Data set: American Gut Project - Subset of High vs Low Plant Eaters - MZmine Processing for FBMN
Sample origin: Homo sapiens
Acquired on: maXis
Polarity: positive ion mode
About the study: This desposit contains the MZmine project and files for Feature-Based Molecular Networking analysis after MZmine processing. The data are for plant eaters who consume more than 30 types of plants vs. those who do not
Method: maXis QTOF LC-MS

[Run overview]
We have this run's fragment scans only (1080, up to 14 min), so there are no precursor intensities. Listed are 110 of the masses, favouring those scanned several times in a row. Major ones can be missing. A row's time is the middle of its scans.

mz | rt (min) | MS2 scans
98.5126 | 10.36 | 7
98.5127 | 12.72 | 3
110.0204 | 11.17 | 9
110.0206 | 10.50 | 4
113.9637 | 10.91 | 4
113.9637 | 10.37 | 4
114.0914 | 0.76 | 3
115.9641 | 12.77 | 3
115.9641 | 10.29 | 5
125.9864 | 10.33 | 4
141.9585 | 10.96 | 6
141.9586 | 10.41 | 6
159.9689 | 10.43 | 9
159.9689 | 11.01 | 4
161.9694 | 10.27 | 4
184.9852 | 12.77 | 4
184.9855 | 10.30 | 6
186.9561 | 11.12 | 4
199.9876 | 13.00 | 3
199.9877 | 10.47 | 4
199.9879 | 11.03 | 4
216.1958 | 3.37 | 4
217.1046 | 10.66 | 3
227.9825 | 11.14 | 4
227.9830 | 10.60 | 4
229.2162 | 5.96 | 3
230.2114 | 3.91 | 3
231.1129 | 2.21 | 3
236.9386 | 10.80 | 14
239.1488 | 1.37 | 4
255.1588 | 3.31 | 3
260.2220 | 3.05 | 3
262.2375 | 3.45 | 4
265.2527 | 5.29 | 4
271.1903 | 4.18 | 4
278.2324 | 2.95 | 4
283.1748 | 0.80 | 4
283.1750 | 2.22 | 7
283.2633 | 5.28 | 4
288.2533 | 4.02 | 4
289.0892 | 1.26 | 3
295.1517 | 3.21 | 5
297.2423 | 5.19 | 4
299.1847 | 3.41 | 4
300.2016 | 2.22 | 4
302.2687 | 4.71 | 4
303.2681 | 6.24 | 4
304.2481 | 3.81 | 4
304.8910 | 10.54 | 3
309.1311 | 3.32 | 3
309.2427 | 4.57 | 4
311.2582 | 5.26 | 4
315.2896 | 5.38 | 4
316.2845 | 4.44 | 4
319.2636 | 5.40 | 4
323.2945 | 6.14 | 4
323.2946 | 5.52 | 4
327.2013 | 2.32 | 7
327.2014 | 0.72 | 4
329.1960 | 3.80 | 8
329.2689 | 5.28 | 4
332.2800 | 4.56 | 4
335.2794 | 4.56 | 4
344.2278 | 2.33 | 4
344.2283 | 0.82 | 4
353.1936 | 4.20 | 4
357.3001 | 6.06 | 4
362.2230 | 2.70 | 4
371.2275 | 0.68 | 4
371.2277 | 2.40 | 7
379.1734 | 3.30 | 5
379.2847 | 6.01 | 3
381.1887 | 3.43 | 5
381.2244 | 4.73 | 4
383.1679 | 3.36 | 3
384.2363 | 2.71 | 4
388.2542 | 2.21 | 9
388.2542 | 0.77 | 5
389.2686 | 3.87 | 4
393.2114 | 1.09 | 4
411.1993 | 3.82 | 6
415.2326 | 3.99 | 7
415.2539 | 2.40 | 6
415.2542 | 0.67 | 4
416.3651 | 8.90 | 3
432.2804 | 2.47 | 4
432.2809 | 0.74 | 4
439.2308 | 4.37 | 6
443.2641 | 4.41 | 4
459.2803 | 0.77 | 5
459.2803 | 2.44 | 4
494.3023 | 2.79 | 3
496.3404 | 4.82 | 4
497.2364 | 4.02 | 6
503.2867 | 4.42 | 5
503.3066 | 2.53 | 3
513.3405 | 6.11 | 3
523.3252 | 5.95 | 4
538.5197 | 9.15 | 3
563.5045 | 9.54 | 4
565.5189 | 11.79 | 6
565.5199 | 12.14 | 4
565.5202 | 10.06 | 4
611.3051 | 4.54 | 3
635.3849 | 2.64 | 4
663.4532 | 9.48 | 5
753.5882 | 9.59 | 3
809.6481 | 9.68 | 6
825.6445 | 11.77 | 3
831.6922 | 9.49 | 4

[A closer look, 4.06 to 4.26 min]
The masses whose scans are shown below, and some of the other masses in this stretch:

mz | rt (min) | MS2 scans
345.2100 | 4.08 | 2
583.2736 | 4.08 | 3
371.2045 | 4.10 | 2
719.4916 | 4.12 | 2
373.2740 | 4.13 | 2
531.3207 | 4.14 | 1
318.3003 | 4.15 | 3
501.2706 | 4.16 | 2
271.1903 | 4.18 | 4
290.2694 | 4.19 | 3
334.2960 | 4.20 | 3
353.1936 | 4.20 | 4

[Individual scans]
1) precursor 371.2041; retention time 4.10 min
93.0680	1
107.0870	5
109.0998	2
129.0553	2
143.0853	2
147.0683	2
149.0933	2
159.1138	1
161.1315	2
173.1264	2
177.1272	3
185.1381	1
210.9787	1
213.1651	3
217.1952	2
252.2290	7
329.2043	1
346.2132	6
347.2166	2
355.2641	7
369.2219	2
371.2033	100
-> Best ion formula, uncertain: C17H32NaO7+. This ion alone may not settle the call.

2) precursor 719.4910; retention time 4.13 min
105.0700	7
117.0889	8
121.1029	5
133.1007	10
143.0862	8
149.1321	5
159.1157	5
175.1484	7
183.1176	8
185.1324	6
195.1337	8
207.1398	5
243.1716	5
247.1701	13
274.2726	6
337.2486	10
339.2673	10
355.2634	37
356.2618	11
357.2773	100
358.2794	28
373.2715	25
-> Low-mass fragments fit 149.1321 C11H17+, 143.0862 C11H11+, 133.1007 C10H13+, 105.0700 C8H9+.

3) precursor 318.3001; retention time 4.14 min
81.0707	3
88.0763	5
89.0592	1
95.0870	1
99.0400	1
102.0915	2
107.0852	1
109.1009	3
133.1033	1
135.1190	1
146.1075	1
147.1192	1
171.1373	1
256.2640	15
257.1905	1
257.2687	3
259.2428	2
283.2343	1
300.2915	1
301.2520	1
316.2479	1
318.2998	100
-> The ion is C18H40NO3+.
Annotated peaks:
  m/z 318.2998 precursor
  m/z 256.2640 C16H34NO+ loss of C2H6O2
  m/z 171.1373 C10H19O2+
  m/z 109.1009 C8H13+
  m/z 107.0852 C8H11+
  m/z 102.0915 C5H12NO+
  m/z 88.0763 C4H10NO+
  m/z 81.0707 C6H9+

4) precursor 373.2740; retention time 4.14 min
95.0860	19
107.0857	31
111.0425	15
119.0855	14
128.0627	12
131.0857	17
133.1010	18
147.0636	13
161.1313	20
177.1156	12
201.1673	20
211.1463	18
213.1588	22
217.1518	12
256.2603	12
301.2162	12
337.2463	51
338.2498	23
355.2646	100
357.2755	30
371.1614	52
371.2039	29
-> The ion is C24H37O3+.

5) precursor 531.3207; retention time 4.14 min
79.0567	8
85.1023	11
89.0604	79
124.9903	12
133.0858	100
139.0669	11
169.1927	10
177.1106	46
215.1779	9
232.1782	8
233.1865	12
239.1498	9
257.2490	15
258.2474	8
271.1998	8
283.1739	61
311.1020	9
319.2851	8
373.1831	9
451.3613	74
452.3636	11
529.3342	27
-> Low-mass fragments fit 133.0858 C6H13O3+.

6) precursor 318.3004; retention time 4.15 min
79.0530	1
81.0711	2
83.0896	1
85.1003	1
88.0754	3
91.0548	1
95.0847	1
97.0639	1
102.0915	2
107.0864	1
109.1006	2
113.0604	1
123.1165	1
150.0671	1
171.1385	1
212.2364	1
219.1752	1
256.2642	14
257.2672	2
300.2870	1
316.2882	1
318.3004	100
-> Likely formula C18H39NO3 ([M+H]+, ion C18H40NO3+).
Annotated peaks:
  m/z 318.3004 precursor
  m/z 256.2642 C16H34NO+ loss of C2H6O2
  m/z 171.1385 C10H19O2+
  m/z 123.1165 C9H15+
  m/z 113.0604 C6H9O2+
  m/z 109.1006 C8H13+
  m/z 107.0864 C8H11+
  m/z 102.0915 C5H12NO+
  m/z 97.0639 C6H9O+
  m/z 95.0847 C7H11+
  m/z 91.0548 C7H7+
  m/z 88.0754 C4H10NO+
  m/z 85.1003 C6H13+

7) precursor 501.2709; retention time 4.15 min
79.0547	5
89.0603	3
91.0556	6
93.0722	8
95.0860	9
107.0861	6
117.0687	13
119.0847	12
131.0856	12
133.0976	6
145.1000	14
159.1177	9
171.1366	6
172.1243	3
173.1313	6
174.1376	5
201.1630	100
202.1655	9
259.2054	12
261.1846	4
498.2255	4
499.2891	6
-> Low-mass fragments fit 133.0976 C5H13N2O2+, 131.0856 C10H11+, 107.0861 C8H11+, 95.0860 C7H11+, 79.0547 C6H7+.

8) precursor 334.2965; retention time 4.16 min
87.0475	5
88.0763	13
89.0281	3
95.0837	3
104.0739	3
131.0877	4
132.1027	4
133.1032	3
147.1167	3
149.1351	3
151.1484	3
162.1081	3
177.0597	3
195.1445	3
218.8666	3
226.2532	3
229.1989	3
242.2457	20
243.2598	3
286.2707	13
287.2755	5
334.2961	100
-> Best ion formula, uncertain: C18H40NO4+. This scan alone may not settle the call.

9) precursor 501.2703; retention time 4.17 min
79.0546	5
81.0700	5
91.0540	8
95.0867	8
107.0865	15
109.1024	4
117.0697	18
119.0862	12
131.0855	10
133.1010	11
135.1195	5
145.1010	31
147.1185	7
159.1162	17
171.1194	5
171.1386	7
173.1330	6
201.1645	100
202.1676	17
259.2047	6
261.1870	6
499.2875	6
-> Likely formula C25H40O10 ([M+H]+, ion C25H41O10+).
Annotated peaks:
  m/z 201.1645 C15H21+
  m/z 173.1330 C13H17+
  m/z 171.1386 C10H19O2+
  m/z 159.1162 C12H15+
  m/z 145.1010 C11H13+
  m/z 133.1010 C10H13+
  m/z 131.0855 C10H11+
  m/z 119.0862 C9H11+
  m/z 117.0697 C9H9+
  m/z 107.0865 C8H11+
  m/z 91.0540 C7H7+
  m/z 81.0700 C6H9+
  m/z 79.0546 C6H7+

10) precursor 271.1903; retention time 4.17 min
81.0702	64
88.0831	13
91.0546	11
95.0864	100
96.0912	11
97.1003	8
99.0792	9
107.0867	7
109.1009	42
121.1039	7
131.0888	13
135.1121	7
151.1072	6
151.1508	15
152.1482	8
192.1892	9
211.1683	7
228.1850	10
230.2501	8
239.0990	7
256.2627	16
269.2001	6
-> Likely formula C15H26O4 ([M+H]+, ion C15H27O4+).
Annotated peaks:
  m/z 109.1009 C8H13+ loss of C7H14O4
  m/z 97.1003 C7H13+ loss of C8H14O4
  m/z 95.0864 C7H11+ loss of C8H16O4
  m/z 91.0546 C7H7+
  m/z 81.0702 C6H9+ loss of C9H18O4

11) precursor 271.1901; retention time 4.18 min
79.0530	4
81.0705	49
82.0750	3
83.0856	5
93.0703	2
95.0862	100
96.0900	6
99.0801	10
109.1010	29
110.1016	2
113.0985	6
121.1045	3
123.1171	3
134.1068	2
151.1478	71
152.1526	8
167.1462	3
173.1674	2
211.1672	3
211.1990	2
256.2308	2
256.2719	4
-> Likely formula C15H26O4 ([M+H]+, ion C15H27O4+).
Annotated peaks:
  m/z 151.1478 C11H19+ loss of C4H8O4
  m/z 109.1010 C8H13+ loss of C7H14O4
  m/z 99.0801 C6H11O+ loss of C9H16O3
  m/z 95.0862 C7H11+ loss of C8H16O4
  m/z 83.0856 C6H11+ loss of C9H16O4
  m/z 81.0705 C6H9+ loss of C9H18O4

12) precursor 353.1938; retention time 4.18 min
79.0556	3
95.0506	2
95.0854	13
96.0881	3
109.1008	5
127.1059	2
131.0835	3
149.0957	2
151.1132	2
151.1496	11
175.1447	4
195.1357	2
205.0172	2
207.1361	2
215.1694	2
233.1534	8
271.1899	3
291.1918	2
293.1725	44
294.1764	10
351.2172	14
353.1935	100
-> Best ion formula, uncertain: C17H30NaO6+. This scan alone may not settle the call.
Annotated peaks:
  m/z 353.1935 precursor
  m/z 293.1725 C15H26NaO4+ loss of C2H4O2
  m/z 271.1899 C15H27O4+ loss of C2H3NaO2
  m/z 233.1534 C15H21O2+
  m/z 207.1361 C11H20NaO2+ loss of C6H10O4
  m/z 195.1357 C10H20NaO2+ loss of C7H10O4
  m/z 149.0957 C10H13O+
  m/z 109.1008 C8H13+
  m/z 95.0854 C7H11+

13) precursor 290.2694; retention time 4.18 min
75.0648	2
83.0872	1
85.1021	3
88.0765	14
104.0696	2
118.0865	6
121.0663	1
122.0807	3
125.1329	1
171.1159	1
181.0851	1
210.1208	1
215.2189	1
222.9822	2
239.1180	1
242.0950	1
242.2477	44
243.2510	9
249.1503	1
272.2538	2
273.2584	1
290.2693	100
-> Best ion formula, uncertain: C16H36NO3+. This scan alone may not settle the call.
Annotated peaks:
  m/z 290.2693 precursor
  m/z 242.2477 C15H32NO+ loss of CH4O2
  m/z 122.0807 C4H12NO3+ loss of C12H24
  m/z 118.0865 C5H12NO2+ loss of C11H24O
  m/z 88.0765 C4H10NO+
  m/z 85.1021 C6H13+

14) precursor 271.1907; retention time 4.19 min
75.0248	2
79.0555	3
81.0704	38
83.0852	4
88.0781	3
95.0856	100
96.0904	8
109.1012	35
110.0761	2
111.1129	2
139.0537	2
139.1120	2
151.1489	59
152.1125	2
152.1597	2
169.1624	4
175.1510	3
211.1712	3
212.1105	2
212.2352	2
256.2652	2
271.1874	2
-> Likely formula C15H26O4 ([M+H]+, ion C15H27O4+).
Annotated peaks:
  m/z 271.1874 precursor
  m/z 151.1489 C11H19+ loss of C4H8O4
  m/z 109.1012 C8H13+ loss of C7H14O4
  m/z 95.0856 C7H11+ loss of C8H16O4
  m/z 81.0704 C6H9+ loss of C9H18O4

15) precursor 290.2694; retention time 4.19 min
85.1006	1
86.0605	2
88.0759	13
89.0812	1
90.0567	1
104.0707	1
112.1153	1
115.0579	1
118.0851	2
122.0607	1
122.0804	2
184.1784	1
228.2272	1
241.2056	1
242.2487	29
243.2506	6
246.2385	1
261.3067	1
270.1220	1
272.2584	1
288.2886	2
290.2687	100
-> Best ion formula, uncertain: C16H36NO3+.
Annotated peaks:
  m/z 290.2687 precursor
  m/z 242.2487 C15H32NO+ loss of CH4O2
  m/z 122.0804 C4H12NO3+ loss of C12H24
  m/z 104.0707 C4H10NO2+ loss of C12H26O
  m/z 88.0759 C4H10NO+
  m/z 86.0605 C4H8NO+
Candidates for C16H36NO3 [M]+, with the chance of each:
  dodecyl-hydroxy-bis(2-hydroxyethyl)azanium, CCCCCCCCCCCC[N+](O)(CCO)CCO 0.43
  none of these 0.57

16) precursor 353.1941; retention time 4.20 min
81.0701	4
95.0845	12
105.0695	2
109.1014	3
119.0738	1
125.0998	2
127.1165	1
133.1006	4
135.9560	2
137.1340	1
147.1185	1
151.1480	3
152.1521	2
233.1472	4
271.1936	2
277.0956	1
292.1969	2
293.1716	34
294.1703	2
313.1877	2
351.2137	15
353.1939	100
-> Best ion formula, uncertain: C17H30NaO6+. This scan alone may not settle the call.
Annotated peaks:
  m/z 353.1939 precursor
  m/z 293.1716 C15H26NaO4+ loss of C2H4O2
  m/z 151.1480 C11H19+
  m/z 133.1006 C10H13+
  m/z 109.1014 C8H13+
  m/z 105.0695 C8H9+
  m/z 81.0701 C6H9+

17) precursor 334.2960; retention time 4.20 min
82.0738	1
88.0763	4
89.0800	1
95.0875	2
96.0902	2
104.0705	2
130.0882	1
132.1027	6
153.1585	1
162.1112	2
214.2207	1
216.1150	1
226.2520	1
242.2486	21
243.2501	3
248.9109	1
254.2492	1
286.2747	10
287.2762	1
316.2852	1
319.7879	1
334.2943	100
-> Likely formula C18H39NO4 ([M+H]+, ion C18H40NO4+).
Annotated peaks:
  m/z 334.2943 precursor
  m/z 316.2852 C18H38NO3+ loss of H2O
  m/z 286.2747 C17H36NO2+ loss of CH4O2
  m/z 242.2486 C15H32NO+ loss of C3H8O3
  m/z 132.1027 C6H14NO2+
  m/z 104.0705 C4H10NO2+
  m/z 88.0763 C4H10NO+
Candidates for C18H39NO4 [M+H]+, with the chance of each:
  CCCCCCCCCCCC[N+]([O-])(CCO)CCOCCO (in silico) 0.12
  3-[2,3-dihydroxypropyl(dodecyl)amino]propane-1,2-diol, CCCCCCCCCCCCN(CC(O)CO)CC(O)CO 0.12
  none of these 0.76

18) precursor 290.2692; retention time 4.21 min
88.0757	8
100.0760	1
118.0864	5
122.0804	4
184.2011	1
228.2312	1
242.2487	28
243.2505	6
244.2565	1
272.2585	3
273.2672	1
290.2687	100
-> Likely formula C16H35NO3 ([M+H]+, ion C16H36NO3+). Likely class: Organonitrogen compounds.
Annotated peaks:
  m/z 290.2687 precursor
  m/z 272.2585 C16H34NO2+ loss of H2O
  m/z 242.2487 C15H32NO+ loss of CH4O2
  m/z 122.0804 C4H12NO3+ loss of C12H24
  m/z 118.0864 C5H12NO2+ loss of C11H24O
  m/z 88.0757 C4H10NO+
Candidates for C16H35NO3 [M+H]+, with the chance of each:
  N,N-bis(2-hydroxyethyl)dodecan-1-amine oxide, CCCCCCCCCCCC[N+]([O-])(CCO)CCO 0.46
  none of these 0.54

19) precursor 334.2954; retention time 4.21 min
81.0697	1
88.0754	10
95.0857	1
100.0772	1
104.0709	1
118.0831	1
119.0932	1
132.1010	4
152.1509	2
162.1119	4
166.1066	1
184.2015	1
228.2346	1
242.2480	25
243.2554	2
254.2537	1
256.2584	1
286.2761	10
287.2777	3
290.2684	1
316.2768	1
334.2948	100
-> Best ion formula, uncertain: C18H40NO4+. This ion alone may not settle the call.
Annotated peaks:
  m/z 334.2948 precursor
  m/z 242.2480 C15H32NO+ loss of C3H8O3
  m/z 166.1066 C6H16NO4+ loss of C12H24
  m/z 162.1119 C7H16NO3+ loss of C11H24O
  m/z 95.0857 C7H11+
  m/z 88.0754 C4H10NO+
  m/z 81.0697 C6H9+

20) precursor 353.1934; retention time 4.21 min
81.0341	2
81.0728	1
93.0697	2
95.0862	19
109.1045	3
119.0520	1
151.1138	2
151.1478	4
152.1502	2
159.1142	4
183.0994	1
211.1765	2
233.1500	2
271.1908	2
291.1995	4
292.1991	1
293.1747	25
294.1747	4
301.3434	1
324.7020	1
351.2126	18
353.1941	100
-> Best ion formula, uncertain: C17H30NaO6+. This scan alone may not settle the call.
Annotated peaks:
  m/z 353.1941 precursor
  m/z 293.1747 C17H25O4+
  m/z 271.1908 C15H27O4+ loss of C2H3NaO2
  m/z 183.0994 C8H16NaO3+ loss of C9H14O3
  m/z 151.1478 C11H19+
  m/z 95.0862 C7H11+
  m/z 93.0697 C7H9+
  m/z 81.0341 C5H5O+

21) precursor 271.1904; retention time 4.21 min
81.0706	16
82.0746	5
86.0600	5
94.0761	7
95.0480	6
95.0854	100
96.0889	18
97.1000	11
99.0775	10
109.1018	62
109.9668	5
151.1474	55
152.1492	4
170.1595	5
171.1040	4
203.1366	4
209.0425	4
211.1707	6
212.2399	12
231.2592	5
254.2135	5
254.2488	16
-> Likely formula C15H26O4 ([M+H]+, ion C15H27O4+). This scan alone may not settle the call.
Annotated peaks:
  m/z 151.1474 C11H19+ loss of C4H8O4
  m/z 109.1018 C8H13+ loss of C7H14O4
  m/z 95.0854 C7H11+ loss of C8H16O4
  m/z 81.0706 C6H9+ loss of C9H18O4

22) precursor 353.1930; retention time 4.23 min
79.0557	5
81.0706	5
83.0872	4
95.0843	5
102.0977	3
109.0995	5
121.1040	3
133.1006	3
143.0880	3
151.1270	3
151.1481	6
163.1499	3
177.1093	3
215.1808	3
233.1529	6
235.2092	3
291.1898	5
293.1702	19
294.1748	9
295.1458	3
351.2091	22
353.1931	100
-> Best ion formula, uncertain: C17H30NaO6+. This scan alone may not settle the call.

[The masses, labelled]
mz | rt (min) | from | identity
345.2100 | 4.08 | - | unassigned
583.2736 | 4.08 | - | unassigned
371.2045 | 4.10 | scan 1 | tentatively C17H32NaO7+
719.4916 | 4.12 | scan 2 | unassigned
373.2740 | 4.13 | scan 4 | probably C24H37O3+
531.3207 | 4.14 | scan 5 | unassigned
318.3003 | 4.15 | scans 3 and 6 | probably C18H39NO3 [M+H]+
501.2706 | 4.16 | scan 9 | probably C25H40O10 [M+H]+
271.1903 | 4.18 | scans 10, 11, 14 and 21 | probably C15H26O4 [M+H]+
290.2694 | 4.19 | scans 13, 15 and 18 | probably C16H35NO3 [M+H]+
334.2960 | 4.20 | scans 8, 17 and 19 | probably C18H39NO4 [M+H]+
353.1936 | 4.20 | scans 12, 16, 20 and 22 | tentatively C17H30NaO6+